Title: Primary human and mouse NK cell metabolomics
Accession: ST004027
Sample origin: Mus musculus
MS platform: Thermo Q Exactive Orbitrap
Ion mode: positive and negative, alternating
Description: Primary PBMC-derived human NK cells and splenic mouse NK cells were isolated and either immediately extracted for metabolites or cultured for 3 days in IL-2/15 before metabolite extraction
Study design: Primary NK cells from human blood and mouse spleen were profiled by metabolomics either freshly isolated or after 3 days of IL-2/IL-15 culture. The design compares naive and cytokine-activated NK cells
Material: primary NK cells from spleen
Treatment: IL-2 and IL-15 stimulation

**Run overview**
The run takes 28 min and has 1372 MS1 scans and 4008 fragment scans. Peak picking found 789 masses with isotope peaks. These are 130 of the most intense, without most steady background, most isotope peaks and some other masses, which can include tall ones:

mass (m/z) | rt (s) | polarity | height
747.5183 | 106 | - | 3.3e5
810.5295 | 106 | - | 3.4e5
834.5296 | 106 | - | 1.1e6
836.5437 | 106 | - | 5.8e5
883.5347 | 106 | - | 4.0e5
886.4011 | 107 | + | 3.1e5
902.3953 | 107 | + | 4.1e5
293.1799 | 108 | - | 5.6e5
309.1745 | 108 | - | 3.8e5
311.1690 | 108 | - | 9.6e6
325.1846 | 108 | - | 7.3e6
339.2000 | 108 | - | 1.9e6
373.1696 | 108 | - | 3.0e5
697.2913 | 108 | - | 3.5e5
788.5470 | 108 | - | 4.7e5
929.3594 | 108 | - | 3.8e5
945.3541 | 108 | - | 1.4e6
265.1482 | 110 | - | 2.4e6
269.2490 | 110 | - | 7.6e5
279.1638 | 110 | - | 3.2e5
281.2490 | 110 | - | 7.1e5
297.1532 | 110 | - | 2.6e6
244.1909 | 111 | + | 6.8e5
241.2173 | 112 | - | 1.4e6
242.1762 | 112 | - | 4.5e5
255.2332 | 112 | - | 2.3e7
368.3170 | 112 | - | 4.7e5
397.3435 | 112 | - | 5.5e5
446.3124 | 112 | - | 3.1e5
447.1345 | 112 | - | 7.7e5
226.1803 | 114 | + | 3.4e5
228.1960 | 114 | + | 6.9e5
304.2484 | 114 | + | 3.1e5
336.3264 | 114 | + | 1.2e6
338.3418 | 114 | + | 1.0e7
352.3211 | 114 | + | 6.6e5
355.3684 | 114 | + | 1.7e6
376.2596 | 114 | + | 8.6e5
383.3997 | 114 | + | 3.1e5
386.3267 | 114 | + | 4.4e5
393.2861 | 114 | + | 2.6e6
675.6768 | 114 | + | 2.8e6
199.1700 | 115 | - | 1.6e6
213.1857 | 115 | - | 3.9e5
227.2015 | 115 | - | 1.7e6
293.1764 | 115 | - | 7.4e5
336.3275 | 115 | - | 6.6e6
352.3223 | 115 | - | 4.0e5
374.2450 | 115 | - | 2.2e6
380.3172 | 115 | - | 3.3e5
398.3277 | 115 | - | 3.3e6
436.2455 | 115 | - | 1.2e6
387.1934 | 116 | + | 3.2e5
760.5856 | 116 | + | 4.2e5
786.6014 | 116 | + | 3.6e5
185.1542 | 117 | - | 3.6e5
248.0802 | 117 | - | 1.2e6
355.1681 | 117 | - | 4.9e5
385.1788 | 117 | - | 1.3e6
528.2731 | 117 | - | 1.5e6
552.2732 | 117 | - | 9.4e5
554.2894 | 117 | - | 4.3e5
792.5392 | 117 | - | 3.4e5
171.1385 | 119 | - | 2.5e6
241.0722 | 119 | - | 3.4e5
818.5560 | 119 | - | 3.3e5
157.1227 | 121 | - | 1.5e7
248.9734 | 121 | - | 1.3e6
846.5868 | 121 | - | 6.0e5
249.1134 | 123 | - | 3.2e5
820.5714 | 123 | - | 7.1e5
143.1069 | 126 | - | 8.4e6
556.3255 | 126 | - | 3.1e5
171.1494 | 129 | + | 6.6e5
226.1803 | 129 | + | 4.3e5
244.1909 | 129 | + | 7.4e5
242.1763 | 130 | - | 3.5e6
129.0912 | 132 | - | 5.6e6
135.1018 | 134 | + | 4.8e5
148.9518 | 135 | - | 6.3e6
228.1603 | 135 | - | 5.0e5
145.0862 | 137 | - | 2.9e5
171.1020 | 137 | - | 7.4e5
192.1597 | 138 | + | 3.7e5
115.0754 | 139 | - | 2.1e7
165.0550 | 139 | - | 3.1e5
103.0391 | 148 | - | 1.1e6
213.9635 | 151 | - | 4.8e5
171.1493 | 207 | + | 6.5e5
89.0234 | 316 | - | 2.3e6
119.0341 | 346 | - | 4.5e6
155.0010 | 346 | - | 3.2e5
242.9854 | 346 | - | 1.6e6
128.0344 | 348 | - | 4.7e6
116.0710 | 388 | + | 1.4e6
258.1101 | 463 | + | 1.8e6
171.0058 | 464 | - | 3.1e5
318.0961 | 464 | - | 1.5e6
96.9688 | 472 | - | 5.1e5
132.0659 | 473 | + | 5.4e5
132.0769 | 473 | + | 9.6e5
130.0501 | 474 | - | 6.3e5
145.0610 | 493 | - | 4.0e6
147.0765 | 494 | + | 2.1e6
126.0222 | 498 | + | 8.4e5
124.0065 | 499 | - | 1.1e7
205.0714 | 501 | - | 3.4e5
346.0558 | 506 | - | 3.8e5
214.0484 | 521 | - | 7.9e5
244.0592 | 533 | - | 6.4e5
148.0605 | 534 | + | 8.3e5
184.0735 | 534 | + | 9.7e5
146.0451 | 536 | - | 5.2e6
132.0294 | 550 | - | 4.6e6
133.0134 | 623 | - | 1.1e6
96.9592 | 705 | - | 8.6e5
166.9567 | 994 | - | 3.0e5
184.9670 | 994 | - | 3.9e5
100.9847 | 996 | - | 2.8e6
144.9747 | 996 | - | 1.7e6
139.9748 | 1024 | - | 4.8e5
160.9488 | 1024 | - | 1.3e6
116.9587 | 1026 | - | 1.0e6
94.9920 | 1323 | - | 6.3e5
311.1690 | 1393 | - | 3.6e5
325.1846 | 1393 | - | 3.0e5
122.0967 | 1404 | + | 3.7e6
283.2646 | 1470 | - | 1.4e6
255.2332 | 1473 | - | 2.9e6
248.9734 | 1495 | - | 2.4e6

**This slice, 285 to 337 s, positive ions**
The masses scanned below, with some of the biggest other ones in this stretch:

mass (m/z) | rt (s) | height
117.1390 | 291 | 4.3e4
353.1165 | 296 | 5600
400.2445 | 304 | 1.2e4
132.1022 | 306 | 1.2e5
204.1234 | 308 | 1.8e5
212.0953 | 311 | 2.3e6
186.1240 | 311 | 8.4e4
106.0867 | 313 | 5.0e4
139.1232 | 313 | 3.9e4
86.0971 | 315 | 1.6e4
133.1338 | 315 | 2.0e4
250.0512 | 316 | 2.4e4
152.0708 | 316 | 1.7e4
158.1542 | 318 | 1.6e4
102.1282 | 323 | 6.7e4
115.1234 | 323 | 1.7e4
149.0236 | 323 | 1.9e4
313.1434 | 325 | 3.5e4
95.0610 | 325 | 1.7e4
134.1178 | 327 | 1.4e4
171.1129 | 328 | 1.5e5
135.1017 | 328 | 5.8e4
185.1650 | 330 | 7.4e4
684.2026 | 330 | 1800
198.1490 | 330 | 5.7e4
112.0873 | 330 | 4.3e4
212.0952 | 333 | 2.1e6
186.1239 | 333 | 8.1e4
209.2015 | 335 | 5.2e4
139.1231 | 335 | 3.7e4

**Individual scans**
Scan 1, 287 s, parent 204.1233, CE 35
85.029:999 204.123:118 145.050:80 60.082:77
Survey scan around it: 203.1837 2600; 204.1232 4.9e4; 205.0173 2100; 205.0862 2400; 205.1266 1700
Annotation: Ion formula C9H18NO4+; adduct and structure open. Confidence 1.00.
Fragment ions: m/z 204.123 C9H18NO4+ (precursor) | m/z 145.050 C6H9O4+ (loss of C3H9N) | m/z 85.029 C4H5O2+ | m/z 60.082 C3H10N+

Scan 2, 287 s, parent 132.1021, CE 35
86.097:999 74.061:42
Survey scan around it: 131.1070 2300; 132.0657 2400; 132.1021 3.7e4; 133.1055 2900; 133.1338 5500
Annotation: C6H14NO2+; most likely C6H13NO2 as [M+H]+. No structure assigned. Confidence 0.71. Class: Carboxylic acids and derivatives.
Fragment ions: m/z 86.097 C5H12N+ (loss of CH2O2) | m/z 74.061 C3H8NO+ (loss of C3H6O)

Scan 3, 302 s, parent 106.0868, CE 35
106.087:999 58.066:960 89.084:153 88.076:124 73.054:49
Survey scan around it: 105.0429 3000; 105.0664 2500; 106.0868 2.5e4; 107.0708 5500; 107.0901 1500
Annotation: C4H12NO2+; most likely C4H11NO2 as [M+H]+. No structure assigned. Confidence 0.92.
Fragment ions: m/z 106.087 C4H12NO2+ (precursor) | m/z 88.076 C4H10NO+ (loss of H2O) | m/z 58.066 C3H8N+ (loss of CH4O2)
Structure candidates for C4H11NO2 [M+H]+, most likely first: 2-hydroxy-N,N-dimethylethanamine oxide, C[N+](C)([O-])CCO: 49% | something else: 51%

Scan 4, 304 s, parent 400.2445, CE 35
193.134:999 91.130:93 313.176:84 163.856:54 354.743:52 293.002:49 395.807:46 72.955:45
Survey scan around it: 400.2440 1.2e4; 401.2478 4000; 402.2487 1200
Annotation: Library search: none. Candidate ion formulas, none certain: C19H34N3O6+ 0.09.

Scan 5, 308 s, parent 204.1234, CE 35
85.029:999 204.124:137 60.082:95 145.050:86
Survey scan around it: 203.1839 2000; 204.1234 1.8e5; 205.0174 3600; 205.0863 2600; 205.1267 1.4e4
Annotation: Ion formula C9H18NO4+; adduct and structure open. Confidence 1.00. Class: Carboxylic acids and derivatives.
Fragment ions: m/z 204.124 C9H18NO4+ (precursor) | m/z 145.050 C6H9O4+ (loss of C3H9N) | m/z 85.029 C4H5O2+ | m/z 60.082 C3H10N+

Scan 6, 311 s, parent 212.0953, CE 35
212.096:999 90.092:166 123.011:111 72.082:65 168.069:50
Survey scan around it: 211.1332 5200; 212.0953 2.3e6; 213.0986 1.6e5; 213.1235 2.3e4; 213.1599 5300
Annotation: Ion formula C7H18NO4S+; adduct and structure open. Confidence 1.00. Class: Organic sulfonic acids and derivatives.
Fragment ions: m/z 212.096 C7H18NO4S+ (precursor) | m/z 168.069 C5H14NO3S+ (loss of C2H4O) | m/z 123.011 C3H7O3S+ (loss of C4H11NO) | m/z 90.092 C4H12NO+ | m/z 72.082 C4H10N+

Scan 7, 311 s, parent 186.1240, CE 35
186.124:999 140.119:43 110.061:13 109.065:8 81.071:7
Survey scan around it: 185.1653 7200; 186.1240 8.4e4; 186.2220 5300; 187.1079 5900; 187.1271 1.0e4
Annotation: C8H16N3O2+; most likely C8H15N3O2 as [M+H]+. No structure assigned. Confidence 0.71.
Fragment ions: m/z 186.124 C8H16N3O2+ (precursor) | m/z 140.119 C7H14N3+ (loss of CH2O2) | m/z 110.061 C6H8NO+ (loss of C2H8N2O) | m/z 109.065 C7H9O+ (loss of CH7N3O) | m/z 81.071 C6H9+
Structure candidates for C8H15N3O2 [M+H]+, most likely first: 1-(diaminomethylideneamino)cyclohexane-1-carboxylic acid, NC(N)=NC1(C(=O)O)CCCCC1: 12% | O=C(O)C1NNC2CCCCC2N1: 4% | something else: 84%

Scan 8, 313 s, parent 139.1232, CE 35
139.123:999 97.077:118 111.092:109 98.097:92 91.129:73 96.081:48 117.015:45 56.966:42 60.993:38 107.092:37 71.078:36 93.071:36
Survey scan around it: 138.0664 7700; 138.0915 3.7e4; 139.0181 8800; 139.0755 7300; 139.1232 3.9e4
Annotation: Ion formula C8H15N2+; adduct and structure open. Confidence 0.96.
Fragment ions: m/z 139.123 C8H15N2+ (precursor) | m/z 111.092 C6H11N2+ (loss of C2H4) | m/z 98.097 C6H12N+ (loss of C2H3N) | m/z 97.077 C5H9N2+ (loss of C3H6) | m/z 96.081 C6H10N+ (loss of C2H5N) | m/z 93.071 C7H9+ (loss of CH6N2)

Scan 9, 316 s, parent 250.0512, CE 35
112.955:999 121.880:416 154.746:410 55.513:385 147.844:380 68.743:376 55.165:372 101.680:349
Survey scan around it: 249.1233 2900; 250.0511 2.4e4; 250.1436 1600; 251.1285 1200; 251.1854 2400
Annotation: Tentative composition C7H17KNO4S+. This ion alone may not settle the call. Much of the strong signal is not assigned to this ion.

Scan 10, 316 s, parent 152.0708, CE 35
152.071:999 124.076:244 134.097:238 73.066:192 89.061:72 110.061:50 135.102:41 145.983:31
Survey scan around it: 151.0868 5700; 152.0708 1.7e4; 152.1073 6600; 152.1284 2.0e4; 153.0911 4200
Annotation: Ion formula C8H10NO2+; adduct and structure open. The spectrum may be mixed.

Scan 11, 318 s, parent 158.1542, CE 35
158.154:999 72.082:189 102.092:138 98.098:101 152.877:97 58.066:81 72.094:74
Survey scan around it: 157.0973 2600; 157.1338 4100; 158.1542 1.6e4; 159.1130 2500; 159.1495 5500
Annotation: Ion formula C9H20NO+; adduct and structure open. Confidence 0.97.
Fragment ions: m/z 158.154 C9H20NO+ (precursor) | m/z 102.092 C5H12NO+ (loss of C4H8) | m/z 98.098 C6H12N+ (loss of C3H8O) | m/z 72.082 C4H10N+ (loss of C5H10O) | m/z 58.066 C3H8N+
Structure candidates, most likely first: 4,4-dimethyl-2-(2-methylpropyl)-1,3-oxazolidine, CC(C)CC1NC(C)(C)CO1 as [M+H]+: 9% | 1-(1,1-dimethylpiperidin-1-ium-2-yl)ethanol, CC(O)C1CCCC[N+]1(C)C as [M]+: 5% | 1,2,2,6-tetramethylpiperidin-4-ol, CC1CC(O)CC(C)(C)N1C as [M+H]+ (in silico): 4% | something else: 82%

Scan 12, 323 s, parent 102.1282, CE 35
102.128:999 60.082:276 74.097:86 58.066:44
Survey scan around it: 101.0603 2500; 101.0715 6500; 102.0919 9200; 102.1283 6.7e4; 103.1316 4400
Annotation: Ion formula C6H16N+; adduct and structure open. Confidence 1.00. Class: Organonitrogen compounds.
Fragment ions: m/z 102.128 C6H16N+ (precursor) | m/z 74.097 C4H12N+ (loss of C2H4) | m/z 60.082 C3H10N+ (loss of C3H6) | m/z 58.066 C3H8N+ (loss of C3H8)

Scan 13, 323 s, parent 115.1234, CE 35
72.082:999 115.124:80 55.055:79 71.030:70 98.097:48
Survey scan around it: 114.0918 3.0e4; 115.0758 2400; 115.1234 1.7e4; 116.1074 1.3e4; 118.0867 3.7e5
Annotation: C6H15N2+; most likely C6H14N2 as [M+H]+. No structure assigned. Confidence 0.72.
Fragment ions: m/z 115.124 C6H15N2+ (precursor) | m/z 98.097 C6H12N+ (loss of NH3) | m/z 72.082 C4H10N+ (loss of C2H5N) | m/z 55.055 C4H7+ (loss of C2H8N2)

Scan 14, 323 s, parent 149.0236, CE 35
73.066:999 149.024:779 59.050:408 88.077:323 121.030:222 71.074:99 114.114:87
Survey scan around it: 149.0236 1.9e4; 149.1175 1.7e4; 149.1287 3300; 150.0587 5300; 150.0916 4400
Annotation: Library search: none. No formula scored well. The spectrum may be mixed.

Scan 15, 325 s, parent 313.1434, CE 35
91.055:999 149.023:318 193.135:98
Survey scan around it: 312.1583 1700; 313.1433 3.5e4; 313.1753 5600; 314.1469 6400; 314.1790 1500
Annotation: Likely Benzyl butyl phthalate, CCCCOC(=O)c1ccccc1C(=O)OCc1ccccc1 or a close isomer (C19H20O4, [M+H]+). Confidence 0.86. Class: Benzene and substituted derivatives.
Fragment ions: m/z 149.023 C8H5O3+ | m/z 91.055 C7H7+

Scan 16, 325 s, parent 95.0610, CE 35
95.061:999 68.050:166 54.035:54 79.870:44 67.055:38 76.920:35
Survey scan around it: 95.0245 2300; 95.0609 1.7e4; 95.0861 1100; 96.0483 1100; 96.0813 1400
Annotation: Ion formula C5H7N2+; adduct and structure open. Confidence 1.00.
Fragment ions: m/z 95.061 C5H7N2+ (precursor) | m/z 68.050 C4H6N+ (loss of HCN) | m/z 54.035 C3H4N+ (loss of C2H3N)

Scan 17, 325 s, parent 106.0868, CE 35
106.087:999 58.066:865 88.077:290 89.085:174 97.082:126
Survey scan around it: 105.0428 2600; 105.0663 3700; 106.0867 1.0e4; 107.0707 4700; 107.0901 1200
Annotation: C4H12NO2+; most likely C4H11NO2 as [M+H]+. No structure assigned. Confidence 0.92.
Fragment ions: m/z 106.087 C4H12NO2+ (precursor) | m/z 88.077 C4H10NO+ (loss of H2O) | m/z 58.066 C3H8N+ (loss of CH4O2)
Structure candidates for C4H11NO2 [M+H]+, most likely first: 2-hydroxy-N,N-dimethylethanamine oxide, C[N+](C)([O-])CCO: 49% | something else: 51%

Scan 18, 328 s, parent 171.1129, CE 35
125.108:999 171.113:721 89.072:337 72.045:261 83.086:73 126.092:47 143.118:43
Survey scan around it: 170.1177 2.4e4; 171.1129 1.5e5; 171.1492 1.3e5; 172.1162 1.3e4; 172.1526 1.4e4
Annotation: C8H15N2O2+; most likely C8H14N2O2 as [M+H]+. No structure assigned. Confidence 0.84. Class: Carboxylic acids and derivatives.
Fragment ions: m/z 171.113 C8H15N2O2+ (precursor) | m/z 143.118 C7H15N2O+ (loss of CO) | m/z 126.092 C7H12NO+ (loss of CH3NO) | m/z 125.108 C7H13N2+ (loss of CH2O2) | m/z 89.072 C3H9N2O+ (loss of C5H6O) | m/z 83.086 C6H11+ (loss of C2H4N2O2) | m/z 72.045 C3H6NO+ (loss of C5H9NO)

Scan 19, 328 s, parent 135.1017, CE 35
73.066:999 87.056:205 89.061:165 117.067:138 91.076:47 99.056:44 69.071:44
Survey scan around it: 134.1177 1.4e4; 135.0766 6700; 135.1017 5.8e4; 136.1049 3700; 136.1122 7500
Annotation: [M+H]+ of C6H14O3; a weak lead is 2-(2-Ethoxyethoxy)ethanol, CCOCCOCCO or something close to it. Confidence 0.52. Class: Organooxygen compounds.
Fragment ions: m/z 91.076 C4H11O2+ (loss of C2H4O) | m/z 89.061 C4H9O2+ (loss of C2H6O) | m/z 73.066 C4H9O+ (loss of C2H6O2) | m/z 69.071 C5H9+
Structure candidates for C6H14O3 [M+H]+, most likely first: 2-(2-Ethoxyethoxy)ethanol, CCOCCOCCO: 47% | something else: 53%

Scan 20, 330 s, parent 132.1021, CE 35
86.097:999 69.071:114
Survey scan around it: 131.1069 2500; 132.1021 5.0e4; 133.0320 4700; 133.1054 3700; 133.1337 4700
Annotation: C6H14NO2+; most likely C6H13NO2 as [M+H]+. No structure assigned. Confidence 0.83. Class: Carboxylic acids and derivatives.
Fragment ions: m/z 86.097 C5H12N+ (loss of CH2O2) | m/z 69.071 C5H9+ (loss of CH5NO2)
Structure candidates for C6H13NO2 [M+H]+, most likely first: Leucine, CC(C)CC(N)C(=O)O: 36% | Isoleucine, CCC(C)C(N)C(=O)O: 10% | Norleucine, CCCCC(N)C(=O)O: 7% | something else: 47%

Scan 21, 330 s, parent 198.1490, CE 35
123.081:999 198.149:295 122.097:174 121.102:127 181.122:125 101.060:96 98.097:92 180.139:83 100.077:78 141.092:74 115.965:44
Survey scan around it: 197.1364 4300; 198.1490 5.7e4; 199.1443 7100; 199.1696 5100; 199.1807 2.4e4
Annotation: Ion formula C11H20NO2+; adduct and structure open. Confidence 1.00.
Fragment ions: m/z 198.149 C11H20NO2+ (precursor) | m/z 181.122 C11H17O2+ (loss of NH3) | m/z 180.139 C11H18NO+ (loss of H2O) | m/z 141.092 C8H13O2+ (loss of C3H7N) | m/z 123.081 C8H11O+ (loss of C3H9NO) | m/z 122.097 C8H12N+ (loss of C3H8O2) | m/z 121.102 C9H13+ (loss of C2H7NO2) | m/z 101.060 C5H9O2+ (loss of C6H11N) | m/z 100.077 C5H10NO+ (loss of C6H10O) | m/z 98.097 C6H12N+

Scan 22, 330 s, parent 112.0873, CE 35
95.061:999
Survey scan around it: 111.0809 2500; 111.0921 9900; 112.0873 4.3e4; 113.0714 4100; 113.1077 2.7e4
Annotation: [M+H]+ of C5H9N3, probably Histamine, NCCc1c[nH]cn1. Confidence 0.90. Class: Organonitrogen compounds. A better scan would help confirm this.
Fragment ions: m/z 95.061 C5H7N2+ (loss of NH3)
Structure candidates for C5H9N3 [M+H]+, most likely first: Histamine, NCCc1c[nH]cn1: 90% | something else: 10%

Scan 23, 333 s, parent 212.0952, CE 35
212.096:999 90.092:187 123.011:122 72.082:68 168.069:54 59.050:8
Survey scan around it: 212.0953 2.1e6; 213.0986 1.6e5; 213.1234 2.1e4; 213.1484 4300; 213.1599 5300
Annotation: Ion formula C7H18NO4S+; adduct and structure open. Confidence 1.00. Class: Organic sulfonic acids and derivatives.
Fragment ions: m/z 212.096 C7H18NO4S+ (precursor) | m/z 168.069 C5H14NO3S+ (loss of C2H4O) | m/z 123.011 C3H7O3S+ (loss of C4H11NO) | m/z 90.092 C4H12NO+ | m/z 72.082 C4H10N+ | m/z 59.050 C3H7O+

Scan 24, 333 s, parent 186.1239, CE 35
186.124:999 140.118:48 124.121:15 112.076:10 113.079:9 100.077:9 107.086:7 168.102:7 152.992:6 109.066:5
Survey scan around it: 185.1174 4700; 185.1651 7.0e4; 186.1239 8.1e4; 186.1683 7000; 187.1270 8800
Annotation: Tentative composition C8H16N3O2+. Confidence 0.53.
Fragment ions: m/z 186.124 C8H16N3O2+ (precursor) | m/z 140.118 C7H14N3+ (loss of CH2O2) | m/z 112.076 C6H10NO+ (loss of C2H6N2O) | m/z 109.066 C7H9O+ (loss of CH7N3O) | m/z 100.077 C5H10NO+ (loss of C3H6N2O)

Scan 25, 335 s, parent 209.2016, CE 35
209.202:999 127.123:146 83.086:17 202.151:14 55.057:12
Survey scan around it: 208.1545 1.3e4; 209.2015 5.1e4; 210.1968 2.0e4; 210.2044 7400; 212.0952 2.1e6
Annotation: C13H25N2+; most likely C13H24N2 as [M+H]+. No structure assigned. Confidence 0.84.
Fragment ions: m/z 209.202 C13H25N2+ (precursor) | m/z 127.123 C7H15N2+ (loss of C6H10) | m/z 83.086 C6H11+

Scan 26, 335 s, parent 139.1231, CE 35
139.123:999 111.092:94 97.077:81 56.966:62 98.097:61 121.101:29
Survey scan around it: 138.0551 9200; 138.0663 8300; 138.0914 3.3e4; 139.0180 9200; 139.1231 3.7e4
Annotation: Ion formula C8H15N2+; adduct and structure open. Confidence 0.96.
Fragment ions: m/z 139.123 C8H15N2+ (precursor) | m/z 111.092 C6H11N2+ (loss of C2H4) | m/z 98.097 C6H12N+ (loss of C2H3N) | m/z 97.077 C5H9N2+ (loss of C3H6)

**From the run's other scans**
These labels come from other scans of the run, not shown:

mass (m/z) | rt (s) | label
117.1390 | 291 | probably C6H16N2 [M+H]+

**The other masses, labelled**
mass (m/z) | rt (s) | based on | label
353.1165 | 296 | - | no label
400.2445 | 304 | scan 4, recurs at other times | no label (perhaps background, or a peak's tail)
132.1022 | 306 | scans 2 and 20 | probably C6H13NO2 [M+H]+
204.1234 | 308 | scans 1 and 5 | C9H18NO4+
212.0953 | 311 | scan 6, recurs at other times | C7H18NO4S+ (perhaps background, or a peak's tail)
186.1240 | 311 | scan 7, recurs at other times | probably C8H15N3O2 [M+H]+ (perhaps background, or a peak's tail)
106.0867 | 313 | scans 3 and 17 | probably C4H11NO2 [M+H]+
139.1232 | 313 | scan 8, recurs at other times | C8H15N2+ (perhaps background, or a peak's tail)
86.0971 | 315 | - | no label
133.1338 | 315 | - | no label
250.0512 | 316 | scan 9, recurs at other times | tentatively C7H17KNO4S+ (the spectrum may be mixed) (perhaps background, or a peak's tail)
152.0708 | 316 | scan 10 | probably C8H10NO2+ (the spectrum may be mixed)
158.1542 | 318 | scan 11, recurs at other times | C9H20NO+ (perhaps background, or a peak's tail)
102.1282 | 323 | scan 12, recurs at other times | C6H16N+ (perhaps background, or a peak's tail)
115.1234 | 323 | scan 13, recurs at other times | probably C6H14N2 [M+H]+ (perhaps background, or a peak's tail)
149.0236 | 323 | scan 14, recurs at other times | no label (perhaps background, or a peak's tail)
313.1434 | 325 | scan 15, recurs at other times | likely Benzyl butyl phthalate or an isomer, C19H20O4 [M+H]+, usually a lab contaminant (perhaps background, or a peak's tail)
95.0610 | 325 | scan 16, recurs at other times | C5H7N2+ (perhaps background, or a peak's tail)
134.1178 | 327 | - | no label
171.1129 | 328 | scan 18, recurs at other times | probably C8H14N2O2 [M+H]+ (perhaps background, or a peak's tail)
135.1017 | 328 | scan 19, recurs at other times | tentatively 2-(2-Ethoxyethoxy)ethanol or an isomer, C6H14O3 [M+H]+, usually a lab contaminant (perhaps background, or a peak's tail)
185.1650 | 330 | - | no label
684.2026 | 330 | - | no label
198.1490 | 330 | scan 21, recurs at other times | C11H20NO2+ (perhaps background, or a peak's tail)
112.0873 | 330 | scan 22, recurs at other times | likely Histamine, C5H9N3 [M+H]+ (perhaps background, or a peak's tail)
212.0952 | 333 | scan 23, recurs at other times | C7H18NO4S+ (perhaps background, or a peak's tail)
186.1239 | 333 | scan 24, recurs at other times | tentatively C8H16N3O2+ (perhaps background, or a peak's tail)
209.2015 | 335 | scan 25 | probably C13H24N2 [M+H]+
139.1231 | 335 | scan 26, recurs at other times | C8H15N2+ (perhaps background, or a peak's tail)